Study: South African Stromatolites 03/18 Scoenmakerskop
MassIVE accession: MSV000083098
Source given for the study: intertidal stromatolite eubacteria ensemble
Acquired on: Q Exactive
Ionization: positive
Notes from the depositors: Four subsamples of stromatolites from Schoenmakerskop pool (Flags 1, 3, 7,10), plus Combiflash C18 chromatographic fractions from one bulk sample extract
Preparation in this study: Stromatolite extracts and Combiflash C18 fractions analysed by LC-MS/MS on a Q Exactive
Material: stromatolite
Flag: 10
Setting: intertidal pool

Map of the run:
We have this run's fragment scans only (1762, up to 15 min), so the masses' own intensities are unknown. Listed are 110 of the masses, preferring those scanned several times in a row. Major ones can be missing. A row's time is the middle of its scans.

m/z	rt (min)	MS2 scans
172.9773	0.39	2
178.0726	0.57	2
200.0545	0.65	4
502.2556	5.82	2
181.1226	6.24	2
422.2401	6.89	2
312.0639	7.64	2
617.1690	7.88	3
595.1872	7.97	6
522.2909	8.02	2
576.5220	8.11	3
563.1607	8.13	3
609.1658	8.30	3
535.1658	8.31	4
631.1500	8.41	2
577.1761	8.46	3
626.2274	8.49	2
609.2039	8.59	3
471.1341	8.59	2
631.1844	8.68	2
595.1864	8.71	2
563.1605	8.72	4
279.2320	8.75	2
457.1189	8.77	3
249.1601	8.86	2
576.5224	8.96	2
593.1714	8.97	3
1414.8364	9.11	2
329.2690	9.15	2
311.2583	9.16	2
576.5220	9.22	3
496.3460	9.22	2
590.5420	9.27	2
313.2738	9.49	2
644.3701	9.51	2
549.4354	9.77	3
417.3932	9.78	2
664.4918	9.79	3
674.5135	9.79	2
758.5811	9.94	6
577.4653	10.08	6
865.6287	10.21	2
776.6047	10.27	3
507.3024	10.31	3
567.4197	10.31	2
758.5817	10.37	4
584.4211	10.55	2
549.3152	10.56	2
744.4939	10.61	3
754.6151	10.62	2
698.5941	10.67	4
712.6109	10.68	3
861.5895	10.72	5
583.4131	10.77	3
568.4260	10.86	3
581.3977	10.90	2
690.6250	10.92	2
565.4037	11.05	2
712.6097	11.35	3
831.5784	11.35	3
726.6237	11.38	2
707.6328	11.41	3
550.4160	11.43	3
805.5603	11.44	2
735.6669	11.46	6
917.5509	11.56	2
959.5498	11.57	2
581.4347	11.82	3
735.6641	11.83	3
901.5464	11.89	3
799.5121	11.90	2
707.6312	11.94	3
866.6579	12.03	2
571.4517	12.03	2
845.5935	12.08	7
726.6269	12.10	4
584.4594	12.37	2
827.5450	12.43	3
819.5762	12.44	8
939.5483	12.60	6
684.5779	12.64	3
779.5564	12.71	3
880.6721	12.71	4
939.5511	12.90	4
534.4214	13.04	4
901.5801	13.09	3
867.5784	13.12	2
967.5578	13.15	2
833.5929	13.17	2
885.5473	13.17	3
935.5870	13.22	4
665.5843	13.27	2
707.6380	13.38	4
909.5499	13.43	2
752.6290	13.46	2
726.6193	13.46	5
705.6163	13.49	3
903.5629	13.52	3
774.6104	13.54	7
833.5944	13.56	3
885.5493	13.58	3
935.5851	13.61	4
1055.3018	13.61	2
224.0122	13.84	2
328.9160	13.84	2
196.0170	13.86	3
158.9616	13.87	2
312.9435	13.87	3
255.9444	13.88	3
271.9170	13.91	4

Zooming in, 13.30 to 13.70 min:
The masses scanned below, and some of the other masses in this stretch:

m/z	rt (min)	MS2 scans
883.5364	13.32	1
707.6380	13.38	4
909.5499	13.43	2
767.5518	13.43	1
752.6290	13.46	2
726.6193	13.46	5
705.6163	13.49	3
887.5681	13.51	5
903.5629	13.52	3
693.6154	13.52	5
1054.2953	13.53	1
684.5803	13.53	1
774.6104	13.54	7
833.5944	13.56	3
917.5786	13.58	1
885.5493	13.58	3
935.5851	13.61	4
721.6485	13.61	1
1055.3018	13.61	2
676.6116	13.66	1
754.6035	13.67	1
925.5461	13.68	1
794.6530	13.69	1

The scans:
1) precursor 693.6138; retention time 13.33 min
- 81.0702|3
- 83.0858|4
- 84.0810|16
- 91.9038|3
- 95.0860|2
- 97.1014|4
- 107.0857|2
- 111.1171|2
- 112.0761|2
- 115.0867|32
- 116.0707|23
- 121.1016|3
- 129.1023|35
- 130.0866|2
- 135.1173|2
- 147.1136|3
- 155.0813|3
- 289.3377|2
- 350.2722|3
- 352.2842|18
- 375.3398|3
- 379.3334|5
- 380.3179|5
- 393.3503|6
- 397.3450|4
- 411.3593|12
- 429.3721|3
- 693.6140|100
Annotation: Ion C42H81N2O5+, likely [M+H]+ of C42H80N2O5; structure open. Estimated probability 0.91.
Possible structures for C42H80N2O5 [M+H]+ (probability): CCCCCCCCC=CCCCCCCCC(=O)OC(CCCCCCCCCC)CCCCCCCC(=O)NC(CCCN)C(=O)O, p=0.14; CCCCCCCCC=CCCCCCCCC(=O)OC(CCCCCCCCCCCCCCCC)CC(=O)NC(CCCN)C(=O)O (in silico), p=0.07; CCCCCCCCCCCCCCCC(CC(=O)NC(CCCN)C(=O)O)OC(=O)CCCCCCCCCC1CC1CCCCCC, p=0.05; other, p=0.74
Assigned peaks: 693.6140: C42H81N2O5+ precursor; 411.3593: C24H47N2O3+; 380.3179: C23H42NO3+; 379.3334: C23H43N2O2+; 352.2842: C21H38NO3+; 155.0813: C7H11N2O2+; 147.1136: C6H15N2O2+; 135.1173: C10H15+; 130.0866: C6H12NO2+; 129.1023: C6H13N2O+; 121.1016: C9H13+; 116.0707: C5H10NO2+; 115.0867: C5H11N2O+; 112.0761: C6H10NO+; 111.1171: C8H15+; 107.0857: C8H11+; 97.1014: C7H13+; 95.0860: C7H11+; 84.0810: C5H10N+; 83.0858: C6H11+; 81.0702: C6H9+

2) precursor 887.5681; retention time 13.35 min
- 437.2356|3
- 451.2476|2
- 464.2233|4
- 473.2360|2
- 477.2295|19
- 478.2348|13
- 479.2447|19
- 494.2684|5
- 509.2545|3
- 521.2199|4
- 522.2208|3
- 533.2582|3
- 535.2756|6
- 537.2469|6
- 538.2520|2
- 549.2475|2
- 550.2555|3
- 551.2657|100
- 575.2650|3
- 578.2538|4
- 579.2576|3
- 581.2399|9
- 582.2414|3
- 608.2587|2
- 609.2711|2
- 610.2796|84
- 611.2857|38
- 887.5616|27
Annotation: Ion C55H75N4O6+, likely [M+H]+ of C55H74N4O6; structure open. Estimated probability 0.73.
Assigned peaks: 887.5616: C55H75N4O6+ precursor; 610.2796: C35H38N4O6+•; 581.2399: C33H33N4O6+; 551.2657: C33H35N4O4+; 494.2684: C33H36NO3+; 478.2348: C27H32N3O5+

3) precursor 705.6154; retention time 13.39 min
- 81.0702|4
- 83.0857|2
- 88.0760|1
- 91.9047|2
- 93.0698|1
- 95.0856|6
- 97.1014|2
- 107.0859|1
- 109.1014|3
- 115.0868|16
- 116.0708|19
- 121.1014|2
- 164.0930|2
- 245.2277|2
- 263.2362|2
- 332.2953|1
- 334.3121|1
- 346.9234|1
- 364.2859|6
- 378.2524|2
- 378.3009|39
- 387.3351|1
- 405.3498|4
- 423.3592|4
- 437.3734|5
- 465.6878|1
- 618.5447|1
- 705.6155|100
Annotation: Best ion formula, uncertain: C43H81N2O5+. This scan alone may not settle the call. Estimated probability 0.71.
Possible structures for C43H80N2O5 [M+H]+ (probability): CCCCCCCCC=CCCCCCCCC(=O)OC(CCCCCCCC=CCCCCCCCC)CC(=O)NC(CCCN)C(=O)O (in silico), p=0.12; CCCCCCCCC=CCCCCCCCC(=O)OC(C=CCCCCCCCC)CCCCCCCCC(=O)NC(CCCN)C(=O)O, p=0.04; other, p=0.84
Assigned peaks: 705.6155: C43H81N2O5+ precursor; 437.3734: C26H49N2O3+; 423.3592: C25H47N2O3+; 378.3009: C23H40NO3+; 364.2859: C22H38NO3+; 263.2362: C18H31O+; 245.2277: C18H29+; 121.1014: C9H13+; 116.0708: C5H10NO2+; 115.0868: C5H11N2O+; 109.1014: C8H13+; 97.1014: C7H13+; 95.0856: C7H11+; 83.0857: C6H11+; 81.0702: C6H9+

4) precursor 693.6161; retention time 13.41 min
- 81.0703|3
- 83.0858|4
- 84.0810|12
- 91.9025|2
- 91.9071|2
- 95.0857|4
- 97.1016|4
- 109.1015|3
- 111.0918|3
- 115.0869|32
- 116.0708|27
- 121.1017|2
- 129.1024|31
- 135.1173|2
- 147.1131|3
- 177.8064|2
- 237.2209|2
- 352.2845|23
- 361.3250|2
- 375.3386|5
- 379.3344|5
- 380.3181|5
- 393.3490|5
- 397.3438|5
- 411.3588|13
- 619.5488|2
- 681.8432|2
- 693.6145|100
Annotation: Ion C42H81N2O5+, likely [M+H]+ of C42H80N2O5; structure open. Estimated probability 0.90.
Possible structures for C42H80N2O5 [M+H]+ (probability): CCCCCCCCC=CCCCCCCCC(=O)OC(CCCCCCCCCC)CCCCCCCC(=O)NC(CCCN)C(=O)O, p=0.14; CCCCCCCCC=CCCCCCCCC(=O)OC(CCCCCCCCCCCCCCCC)CC(=O)NC(CCCN)C(=O)O (in silico), p=0.07; CCCCCCCCCCCCCCCC(CC(=O)NC(CCCN)C(=O)O)OC(=O)CCCCCCCCCC1CC1CCCCCC, p=0.05; other, p=0.74
Assigned peaks: 693.6145: C42H81N2O5+ precursor; 411.3588: C24H47N2O3+; 397.3438: C23H45N2O3+; 393.3490: C24H45N2O2+; 380.3181: C26H40N2+•; 375.3386: C24H43N2O+; 352.2845: C21H38NO3+; 237.2209: C16H29O+; 147.1131: C6H15N2O2+; 135.1173: C10H15+; 129.1024: C6H13N2O+; 121.1017: C9H13+; 116.0708: C5H10NO2+; 115.0869: C5H11N2O+; 111.0918: C6H11N2+; 109.1015: C8H13+; 97.1016: C7H13+; 95.0857: C7H11+; 84.0810: C5H10N+; 83.0858: C6H11+; 81.0703: C6H9+

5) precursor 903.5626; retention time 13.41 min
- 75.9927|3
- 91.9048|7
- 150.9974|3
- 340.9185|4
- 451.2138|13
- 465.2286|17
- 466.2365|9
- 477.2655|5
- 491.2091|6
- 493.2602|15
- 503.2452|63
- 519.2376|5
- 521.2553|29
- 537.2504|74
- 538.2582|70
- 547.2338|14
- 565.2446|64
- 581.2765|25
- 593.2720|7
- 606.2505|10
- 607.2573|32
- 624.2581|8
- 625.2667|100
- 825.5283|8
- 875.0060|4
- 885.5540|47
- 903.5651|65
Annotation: Ion C55H75N4O7+, likely [M+H]+ of C55H74N4O7; structure open. Estimated probability 0.73.
Possible structures for C55H74N4O7 [M+H]+ (probability): C=Cc1c(C)c2cc3nc(c4c5nc(cc6[nH]c(cc1[nH]2)c(C)c6CC)C(C)=C5C(=O)OC4(O)C(=O)OC)C(CCC(=O)OCC=C(C)CCCC(C)CCCC(C)CCCC(C)C)C3C, p=0.37; other, p=0.63
Assigned peaks: 903.5651: C55H75N4O7+ precursor; 885.5540: C55H73N4O6+ (loss of H2O); 625.2667: C35H37N4O7+; 607.2573: C35H35N4O6+; 606.2505: C37H36NO7+; 581.2765: C34H37N4O5+; 565.2446: C33H33N4O5+; 547.2338: C33H31N4O4+; 538.2582: C34H36NO5+; 537.2504: C32H33N4O4+

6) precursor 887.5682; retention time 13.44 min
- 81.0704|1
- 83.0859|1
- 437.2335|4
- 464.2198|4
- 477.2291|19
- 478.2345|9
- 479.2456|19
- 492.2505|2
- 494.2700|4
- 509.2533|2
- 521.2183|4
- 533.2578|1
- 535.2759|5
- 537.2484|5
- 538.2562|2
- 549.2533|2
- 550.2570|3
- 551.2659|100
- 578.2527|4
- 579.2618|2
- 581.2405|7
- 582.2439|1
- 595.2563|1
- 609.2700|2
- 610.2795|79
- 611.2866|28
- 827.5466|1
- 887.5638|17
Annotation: Ion C55H75N4O6+, likely [M+H]+ of C55H74N4O6; structure open. Estimated probability 0.73.
Assigned peaks: 887.5638: C55H75N4O6+ precursor; 611.2866: C35H39N4O6+; 610.2795: C35H38N4O6+•; 581.2405: C33H33N4O6+; 551.2659: C33H35N4O4+; 537.2484: C32H33N4O4+; 521.2183: C31H29N4O4+; 494.2700: C33H36NO3+; 479.2456: C30H31N4O2+

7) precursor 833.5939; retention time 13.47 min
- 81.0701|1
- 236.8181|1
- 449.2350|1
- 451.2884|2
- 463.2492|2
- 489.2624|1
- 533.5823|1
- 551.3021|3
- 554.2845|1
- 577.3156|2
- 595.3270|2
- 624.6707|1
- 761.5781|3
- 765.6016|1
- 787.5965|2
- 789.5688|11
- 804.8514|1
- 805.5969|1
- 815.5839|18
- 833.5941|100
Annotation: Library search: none. No confident formula. Mass differences fit H2O to 815.5839. Low-mass fragments fit 81.0701 C6H9+.

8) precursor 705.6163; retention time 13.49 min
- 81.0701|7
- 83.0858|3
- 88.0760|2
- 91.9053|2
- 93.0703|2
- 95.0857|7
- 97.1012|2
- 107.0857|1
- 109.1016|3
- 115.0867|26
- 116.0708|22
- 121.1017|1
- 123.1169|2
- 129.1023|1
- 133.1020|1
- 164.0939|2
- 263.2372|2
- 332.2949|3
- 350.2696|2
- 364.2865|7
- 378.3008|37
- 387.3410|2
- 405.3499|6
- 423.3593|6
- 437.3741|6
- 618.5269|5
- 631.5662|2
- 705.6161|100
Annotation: Ion C43H81N2O5+, likely [M+H]+ of C43H80N2O5; structure open. This scan alone may not settle the call. Estimated probability 0.83.
Possible structures for C43H80N2O5 [M+H]+ (probability): CCCCCCCCC=CCCCCCCCC(=O)OC(CCCCCCCC=CCCCCCCCC)CC(=O)NC(CCCN)C(=O)O (in silico), p=0.16; CCCCCCCCC=CCCCCCCCC(=O)OC(C=CCCCCCCCC)CCCCCCCCC(=O)NC(CCCN)C(=O)O, p=0.05; other, p=0.79
Assigned peaks: 705.6161: C43H81N2O5+ precursor; 631.5662: C41H75O4+ (loss of C2H6N2O); 437.3741: C26H49N2O3+; 423.3593: C25H47N2O3+; 378.3008: C23H40NO3+; 364.2865: C22H38NO3+; 350.2696: C21H36NO3+; 332.2949: C22H38NO+; 263.2372: C18H31O+; 123.1169: C9H15+; 116.0708: C5H10NO2+; 115.0867: C5H11N2O+; 109.1016: C8H13+; 97.1012: C7H13+; 95.0857: C7H11+; 93.0703: C7H9+; 88.0760: C4H10NO+; 83.0858: C6H11+; 81.0701: C6H9+

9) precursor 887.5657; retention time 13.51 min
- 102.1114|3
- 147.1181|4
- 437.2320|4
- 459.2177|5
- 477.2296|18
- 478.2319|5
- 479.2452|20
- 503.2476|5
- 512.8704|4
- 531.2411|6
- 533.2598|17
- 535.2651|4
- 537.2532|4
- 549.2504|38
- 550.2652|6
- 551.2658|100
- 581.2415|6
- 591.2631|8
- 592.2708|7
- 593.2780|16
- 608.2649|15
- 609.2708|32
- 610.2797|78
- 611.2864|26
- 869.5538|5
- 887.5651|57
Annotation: Ion C55H75N4O6+, likely [M+H]+ of C55H74N4O6; structure open. Estimated probability 0.72. Class: Tetrapyrroles and derivatives.
Assigned peaks: 887.5651: C55H75N4O6+ precursor; 611.2864: C35H39N4O6+; 610.2797: C35H38N4O6+•; 609.2708: C35H37N4O6+; 608.2649: C35H36N4O6+•; 593.2780: C35H37N4O5+; 592.2708: C37H38NO6+; 591.2631: C35H35N4O5+; 581.2415: C33H33N4O6+; 551.2658: C33H35N4O4+; 549.2504: C33H33N4O4+; 437.2320: C27H33O5+

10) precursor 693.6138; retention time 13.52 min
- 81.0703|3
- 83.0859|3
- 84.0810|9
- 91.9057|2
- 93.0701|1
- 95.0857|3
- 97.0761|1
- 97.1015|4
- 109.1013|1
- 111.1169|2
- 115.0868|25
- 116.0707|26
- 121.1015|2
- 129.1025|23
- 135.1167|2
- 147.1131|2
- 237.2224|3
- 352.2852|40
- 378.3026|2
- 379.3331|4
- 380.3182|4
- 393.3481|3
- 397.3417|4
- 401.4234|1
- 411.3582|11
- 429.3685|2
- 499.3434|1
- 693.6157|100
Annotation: Ion C42H81N2O5+, likely [M+H]+ of C42H80N2O5; structure open. Estimated probability 0.83.
Possible structures for C42H80N2O5 [M+H]+ (probability): CCCCCCCCC=CCCCCCCCC(=O)OC(CCCCCCCCCC)CCCCCCCC(=O)NC(CCCN)C(=O)O, p=0.06; CCCCCCCCCCCCCCCC(CC(=O)NC(CCCN)C(=O)O)OC(=O)CCCCCCCCCC1CC1CCCCCC, p=0.06; CCCCCCCCCC=CCCCCCCCC(=O)OC(CCCCCCCCC)CCCCCCCC(=O)NC(CCCN)C(=O)O, p=0.04; other, p=0.84
Assigned peaks: 693.6157: C42H81N2O5+ precursor; 429.3685: C24H49N2O4+; 411.3582: C24H47N2O3+; 397.3417: C23H45N2O3+; 393.3481: C24H45N2O2+; 380.3182: C26H40N2+•; 379.3331: C23H43N2O2+; 352.2852: C21H38NO3+; 237.2224: C16H29O+; 147.1131: C6H15N2O2+; 135.1167: C10H15+; 129.1025: C6H13N2O+; 121.1015: C9H13+; 116.0707: C5H10NO2+; 115.0868: C5H11N2O+; 97.1015: C7H13+; 95.0857: C7H11+; 84.0810: C5H10N+; 83.0859: C6H11+; 81.0703: C6H9+

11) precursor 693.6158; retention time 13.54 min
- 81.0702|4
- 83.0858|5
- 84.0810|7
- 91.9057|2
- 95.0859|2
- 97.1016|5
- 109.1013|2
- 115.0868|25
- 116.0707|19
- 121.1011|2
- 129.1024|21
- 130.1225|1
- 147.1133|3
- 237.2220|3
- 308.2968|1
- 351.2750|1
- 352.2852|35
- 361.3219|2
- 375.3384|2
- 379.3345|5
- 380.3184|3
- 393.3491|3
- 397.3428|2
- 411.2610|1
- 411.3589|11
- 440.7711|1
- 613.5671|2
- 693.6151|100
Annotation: Ion C42H81N2O5+, likely [M+H]+ of C42H80N2O5; structure open. Estimated probability 0.83. Class: Carboxylic acids and derivatives.
Possible structures for C42H80N2O5 [M+H]+ (probability): CCCCCCCCC=CCCCCCCCC(=O)OC(CCCCCCCCCC)CCCCCCCC(=O)NC(CCCN)C(=O)O, p=0.06; CCCCCCCCCCCCCCCC(CC(=O)NC(CCCN)C(=O)O)OC(=O)CCCCCCCCCC1CC1CCCCCC, p=0.06; CCCCCCCCCC=CCCCCCCCC(=O)OC(CCCCCCCCC)CCCCCCCC(=O)NC(CCCN)C(=O)O, p=0.04; other, p=0.84
Assigned peaks: 693.6151: C42H81N2O5+ precursor; 613.5671: C40H73N2O2+; 411.3589: C24H47N2O3+; 397.3428: C23H45N2O3+; 393.3491: C24H45N2O2+; 375.3384: C24H43N2O+; 361.3219: C23H41N2O+; 352.2852: C21H38NO3+; 237.2220: C16H29O+; 147.1133: C6H15N2O2+; 129.1024: C6H13N2O+; 121.1011: C9H13+; 116.0707: C5H10NO2+; 115.0868: C5H11N2O+; 109.1013: C8H13+; 97.1016: C7H13+; 95.0859: C7H11+; 84.0810: C5H10N+; 83.0858: C6H11+; 81.0702: C6H9+

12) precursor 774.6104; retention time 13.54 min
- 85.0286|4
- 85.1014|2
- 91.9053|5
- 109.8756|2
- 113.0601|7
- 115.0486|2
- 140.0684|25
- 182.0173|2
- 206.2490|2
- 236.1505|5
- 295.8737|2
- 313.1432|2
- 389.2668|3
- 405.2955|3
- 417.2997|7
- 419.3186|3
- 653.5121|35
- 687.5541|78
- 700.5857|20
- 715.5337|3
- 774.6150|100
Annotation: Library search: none. No confident formula. Low-mass fragments fit 113.0601 C6H9O2+, 85.0286 C4H5O2+.

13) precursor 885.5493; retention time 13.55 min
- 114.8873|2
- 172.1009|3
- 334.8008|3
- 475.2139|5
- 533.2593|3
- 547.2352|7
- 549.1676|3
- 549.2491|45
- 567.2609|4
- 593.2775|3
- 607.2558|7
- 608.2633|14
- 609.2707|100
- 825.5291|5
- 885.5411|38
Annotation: Best ion formula, uncertain: C55H73N4O6+. This scan alone may not settle the call. Estimated probability 0.64.
Possible structures for C55H72N4O6 [M+H]+ (probability): Pheophytin-b, C=Cc1c(C)c2cc3nc(c4c5[nH]c(cc6nc(cc1[nH]2)C(C=O)=C6CC)c(C)c5C(=O)C4C(=O)OC)C(CCC(=O)OCC=C(C)CCCC(C)CCCC(C)CCCC(C)C)C3C, p=0.35; other, p=0.65
Assigned peaks: 825.5291: C53H69N4O4+ (loss of C2H4O2); 609.2707: C35H37N4O6+; 608.2633: C35H36N4O6+•; 607.2558: C35H35N4O6+; 549.2491: C33H33N4O4+; 547.2352: C33H31N4O4+

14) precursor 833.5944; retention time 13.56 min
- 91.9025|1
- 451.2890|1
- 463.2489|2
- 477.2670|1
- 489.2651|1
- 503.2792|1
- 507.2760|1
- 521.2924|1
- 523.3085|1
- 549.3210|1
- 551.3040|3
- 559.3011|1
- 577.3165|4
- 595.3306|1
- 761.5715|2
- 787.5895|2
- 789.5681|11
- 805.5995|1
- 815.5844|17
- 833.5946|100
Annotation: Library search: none. No confident formula. Mass differences fit H2O to 815.5844, CH2O2 to 787.5895.

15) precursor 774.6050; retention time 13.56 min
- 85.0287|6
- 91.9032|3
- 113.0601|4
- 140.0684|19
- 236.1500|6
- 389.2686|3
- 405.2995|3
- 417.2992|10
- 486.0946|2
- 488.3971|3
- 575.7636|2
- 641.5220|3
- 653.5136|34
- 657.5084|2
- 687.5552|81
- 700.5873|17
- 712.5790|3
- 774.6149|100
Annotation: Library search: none. No confident formula. Low-mass fragments fit 113.0601 C6H9O2+, 85.0287 C4H5O2+.

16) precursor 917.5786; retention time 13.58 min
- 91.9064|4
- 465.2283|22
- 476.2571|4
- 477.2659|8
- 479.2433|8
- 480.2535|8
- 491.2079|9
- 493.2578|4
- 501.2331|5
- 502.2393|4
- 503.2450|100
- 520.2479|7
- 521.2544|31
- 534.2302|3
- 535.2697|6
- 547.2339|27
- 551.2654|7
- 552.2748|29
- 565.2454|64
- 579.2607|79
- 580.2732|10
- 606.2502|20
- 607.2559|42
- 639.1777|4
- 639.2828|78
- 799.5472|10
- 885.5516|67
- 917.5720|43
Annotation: Best ion formula, uncertain: C56H77N4O7+. Estimated probability 0.54.
Possible structures for C56H76N4O7 [M+H]+ (probability): C=Cc1c(C)c2cc3nc(c4c5nc(cc6[nH]c(cc1[nH]2)c(C)c6CC)C(C)=C5C(=O)OC4(OC)C(=O)OC)C(CCC(=O)OCC=C(C)CCCC(C)CCCC(C)CCCC(C)C)C3C, p=0.27; C=Cc1c2[nH]c(c1C)C=C1N=C(C(=C(O)C(=O)OC)C3=NC(=CC4=NC(=C2)C(C)=C4CC)C(C)=C3C(=O)OC)C(CCC(=O)OCC=C(C)CCCC(C)CCCC(C)CCCC(C)C)C1C, p=0.04; other, p=0.69
Assigned peaks: 917.5720: C56H77N4O7+ precursor; 885.5516: C55H73N4O6+ (loss of CH4O); 799.5472: C49H73N3O6+•; 639.2828: C36H39N4O7+; 607.2559: C35H35N4O6+; 606.2502: C37H36NO7+; 579.2607: C34H35N4O5+; 565.2454: C33H33N4O5+; 552.2748: C35H38NO5+; 551.2654: C33H35N4O4+; 547.2339: C33H31N4O4+; 520.2479: C34H34NO4+; 502.2393: C34H32NO3+; 480.2535: C32H34NO3+

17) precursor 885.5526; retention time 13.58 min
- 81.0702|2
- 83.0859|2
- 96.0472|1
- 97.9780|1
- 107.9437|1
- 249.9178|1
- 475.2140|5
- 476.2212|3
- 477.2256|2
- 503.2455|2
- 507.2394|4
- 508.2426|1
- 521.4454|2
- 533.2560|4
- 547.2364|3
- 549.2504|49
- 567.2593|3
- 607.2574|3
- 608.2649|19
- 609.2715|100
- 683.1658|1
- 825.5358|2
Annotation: [M+H]+ of C55H72N4O6; a weak lead is Pheophytin-b, C=Cc1c(C)c2cc3nc(c4c5[nH]c(cc6nc(cc1[nH]2)C(C=O)=C6CC)c(C)c5C(=O)C4C(=O)OC)C(CCC(=O)OCC=C(C)CCCC(C)CCCC(C)CCCC(C)C)C3C or something close to it. This scan alone may not settle the call. Estimated probability 0.55.
Assigned peaks: 609.2715: C35H37N4O6+; 608.2649: C35H36N4O6+•; 549.2504: C33H33N4O4+

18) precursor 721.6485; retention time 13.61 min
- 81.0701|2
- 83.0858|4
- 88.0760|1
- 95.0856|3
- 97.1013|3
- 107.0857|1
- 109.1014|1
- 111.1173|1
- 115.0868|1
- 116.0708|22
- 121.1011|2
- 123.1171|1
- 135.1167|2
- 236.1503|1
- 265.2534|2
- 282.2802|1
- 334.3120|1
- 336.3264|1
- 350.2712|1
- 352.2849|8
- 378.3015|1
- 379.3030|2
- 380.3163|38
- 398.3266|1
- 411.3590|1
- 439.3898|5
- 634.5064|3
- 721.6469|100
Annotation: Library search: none. Formula candidates: C44H85N2O5+, score 0.18. Low-mass fragments fit 121.1011 C9H13+, 116.0708 C5H10NO2+, 97.1013 C7H13+, 95.0856 C7H11+, 83.0858 C6H11+, 81.0701 C6H9+.

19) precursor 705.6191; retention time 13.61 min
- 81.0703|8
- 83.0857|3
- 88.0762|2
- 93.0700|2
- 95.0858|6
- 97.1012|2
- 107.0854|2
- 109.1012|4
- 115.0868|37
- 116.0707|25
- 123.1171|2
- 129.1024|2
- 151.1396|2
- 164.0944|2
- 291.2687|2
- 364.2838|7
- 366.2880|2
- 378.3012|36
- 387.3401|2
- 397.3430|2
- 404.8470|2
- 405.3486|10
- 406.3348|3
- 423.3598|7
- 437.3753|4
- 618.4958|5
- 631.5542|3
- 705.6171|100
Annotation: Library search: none. No confident formula. Low-mass fragments fit 129.1024 C6H13N2O+, 123.1171 C9H15+, 116.0707 C5H10NO2+, 115.0868 C5H11N2O+, 109.1012 C8H13+, 107.0854 C8H11+, 97.1012 C7H13+, 95.0858 C7H11+, 93.0700 C7H9+, 83.0857 C6H11+, 81.0703 C6H9+.

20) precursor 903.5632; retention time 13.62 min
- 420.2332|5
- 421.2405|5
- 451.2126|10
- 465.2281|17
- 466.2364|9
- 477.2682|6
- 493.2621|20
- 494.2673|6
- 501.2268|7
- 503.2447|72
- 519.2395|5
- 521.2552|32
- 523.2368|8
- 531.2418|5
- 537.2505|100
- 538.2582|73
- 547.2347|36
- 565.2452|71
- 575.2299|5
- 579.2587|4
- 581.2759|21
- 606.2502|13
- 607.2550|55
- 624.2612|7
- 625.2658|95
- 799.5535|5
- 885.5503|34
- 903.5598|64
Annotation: Ion C55H75N4O7+, likely [M+H]+ of C55H74N4O7; structure open. Estimated probability 0.73.
Possible structures for C55H74N4O7 [M+H]+ (probability): C=Cc1c(C)c2cc3nc(c4c5nc(cc6[nH]c(cc1[nH]2)c(C)c6CC)C(C)=C5C(=O)OC4(O)C(=O)OC)C(CCC(=O)OCC=C(C)CCCC(C)CCCC(C)CCCC(C)C)C3C, p=0.36; other, p=0.64
Assigned peaks: 903.5598: C55H75N4O7+ precursor; 885.5503: C55H73N4O6+ (loss of H2O); 625.2658: C35H37N4O7+; 607.2550: C35H35N4O6+; 606.2502: C37H36NO7+; 581.2759: C34H37N4O5+; 579.2587: C34H35N4O5+; 575.2299: C34H31N4O5+; 565.2452: C33H33N4O5+; 547.2347: C33H31N4O4+; 538.2582: C34H36NO5+; 537.2505: C32H33N4O4+; 420.2332: C30H30NO+

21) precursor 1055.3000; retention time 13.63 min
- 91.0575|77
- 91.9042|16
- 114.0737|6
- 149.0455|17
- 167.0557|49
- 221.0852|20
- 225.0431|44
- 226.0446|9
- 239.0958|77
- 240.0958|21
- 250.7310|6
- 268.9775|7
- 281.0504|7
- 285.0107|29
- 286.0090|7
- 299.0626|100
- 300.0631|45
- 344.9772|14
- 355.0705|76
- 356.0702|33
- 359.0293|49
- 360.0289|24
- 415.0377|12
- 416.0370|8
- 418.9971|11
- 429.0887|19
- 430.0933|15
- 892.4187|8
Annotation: Likely siloxane background ion. Estimated probability 0.95.

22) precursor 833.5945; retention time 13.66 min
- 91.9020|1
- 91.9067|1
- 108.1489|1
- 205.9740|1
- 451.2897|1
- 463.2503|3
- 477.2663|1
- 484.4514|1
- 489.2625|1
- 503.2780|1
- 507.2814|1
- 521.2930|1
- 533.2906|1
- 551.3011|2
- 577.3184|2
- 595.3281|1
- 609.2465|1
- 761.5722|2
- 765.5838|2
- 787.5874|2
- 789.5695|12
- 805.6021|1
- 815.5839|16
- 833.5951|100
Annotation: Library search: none. No confident formula. Mass differences fit H2O to 815.5839, CH2O2 to 787.5874.

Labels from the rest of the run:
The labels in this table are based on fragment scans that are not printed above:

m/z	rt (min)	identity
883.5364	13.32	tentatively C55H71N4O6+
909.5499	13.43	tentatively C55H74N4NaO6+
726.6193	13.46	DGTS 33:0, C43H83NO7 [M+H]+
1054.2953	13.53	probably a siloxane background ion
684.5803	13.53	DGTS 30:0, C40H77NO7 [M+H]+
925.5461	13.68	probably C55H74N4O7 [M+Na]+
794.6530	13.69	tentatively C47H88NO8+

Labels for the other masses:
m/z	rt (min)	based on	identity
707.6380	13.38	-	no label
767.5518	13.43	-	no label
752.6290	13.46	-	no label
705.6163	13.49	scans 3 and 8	probably C43H80N2O5 [M+H]+
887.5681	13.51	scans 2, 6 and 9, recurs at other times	probably C55H74N4O6 [M+H]+ (perhaps background, or a peak's tail)
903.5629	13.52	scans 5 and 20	probably C55H74N4O7 [M+H]+
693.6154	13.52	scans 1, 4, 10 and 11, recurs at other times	probably C42H80N2O5 [M+H]+ (perhaps background, or a peak's tail)
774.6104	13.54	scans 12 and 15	no label
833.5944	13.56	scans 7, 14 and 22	no label
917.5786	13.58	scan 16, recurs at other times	tentatively C56H77N4O7+ (perhaps background, or a peak's tail)
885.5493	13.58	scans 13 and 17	tentatively Pheophytin-b or an isomer, C55H72N4O6 [M+H]+
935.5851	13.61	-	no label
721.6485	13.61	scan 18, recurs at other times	no label (perhaps background, or a peak's tail)
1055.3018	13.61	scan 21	probably a siloxane background ion
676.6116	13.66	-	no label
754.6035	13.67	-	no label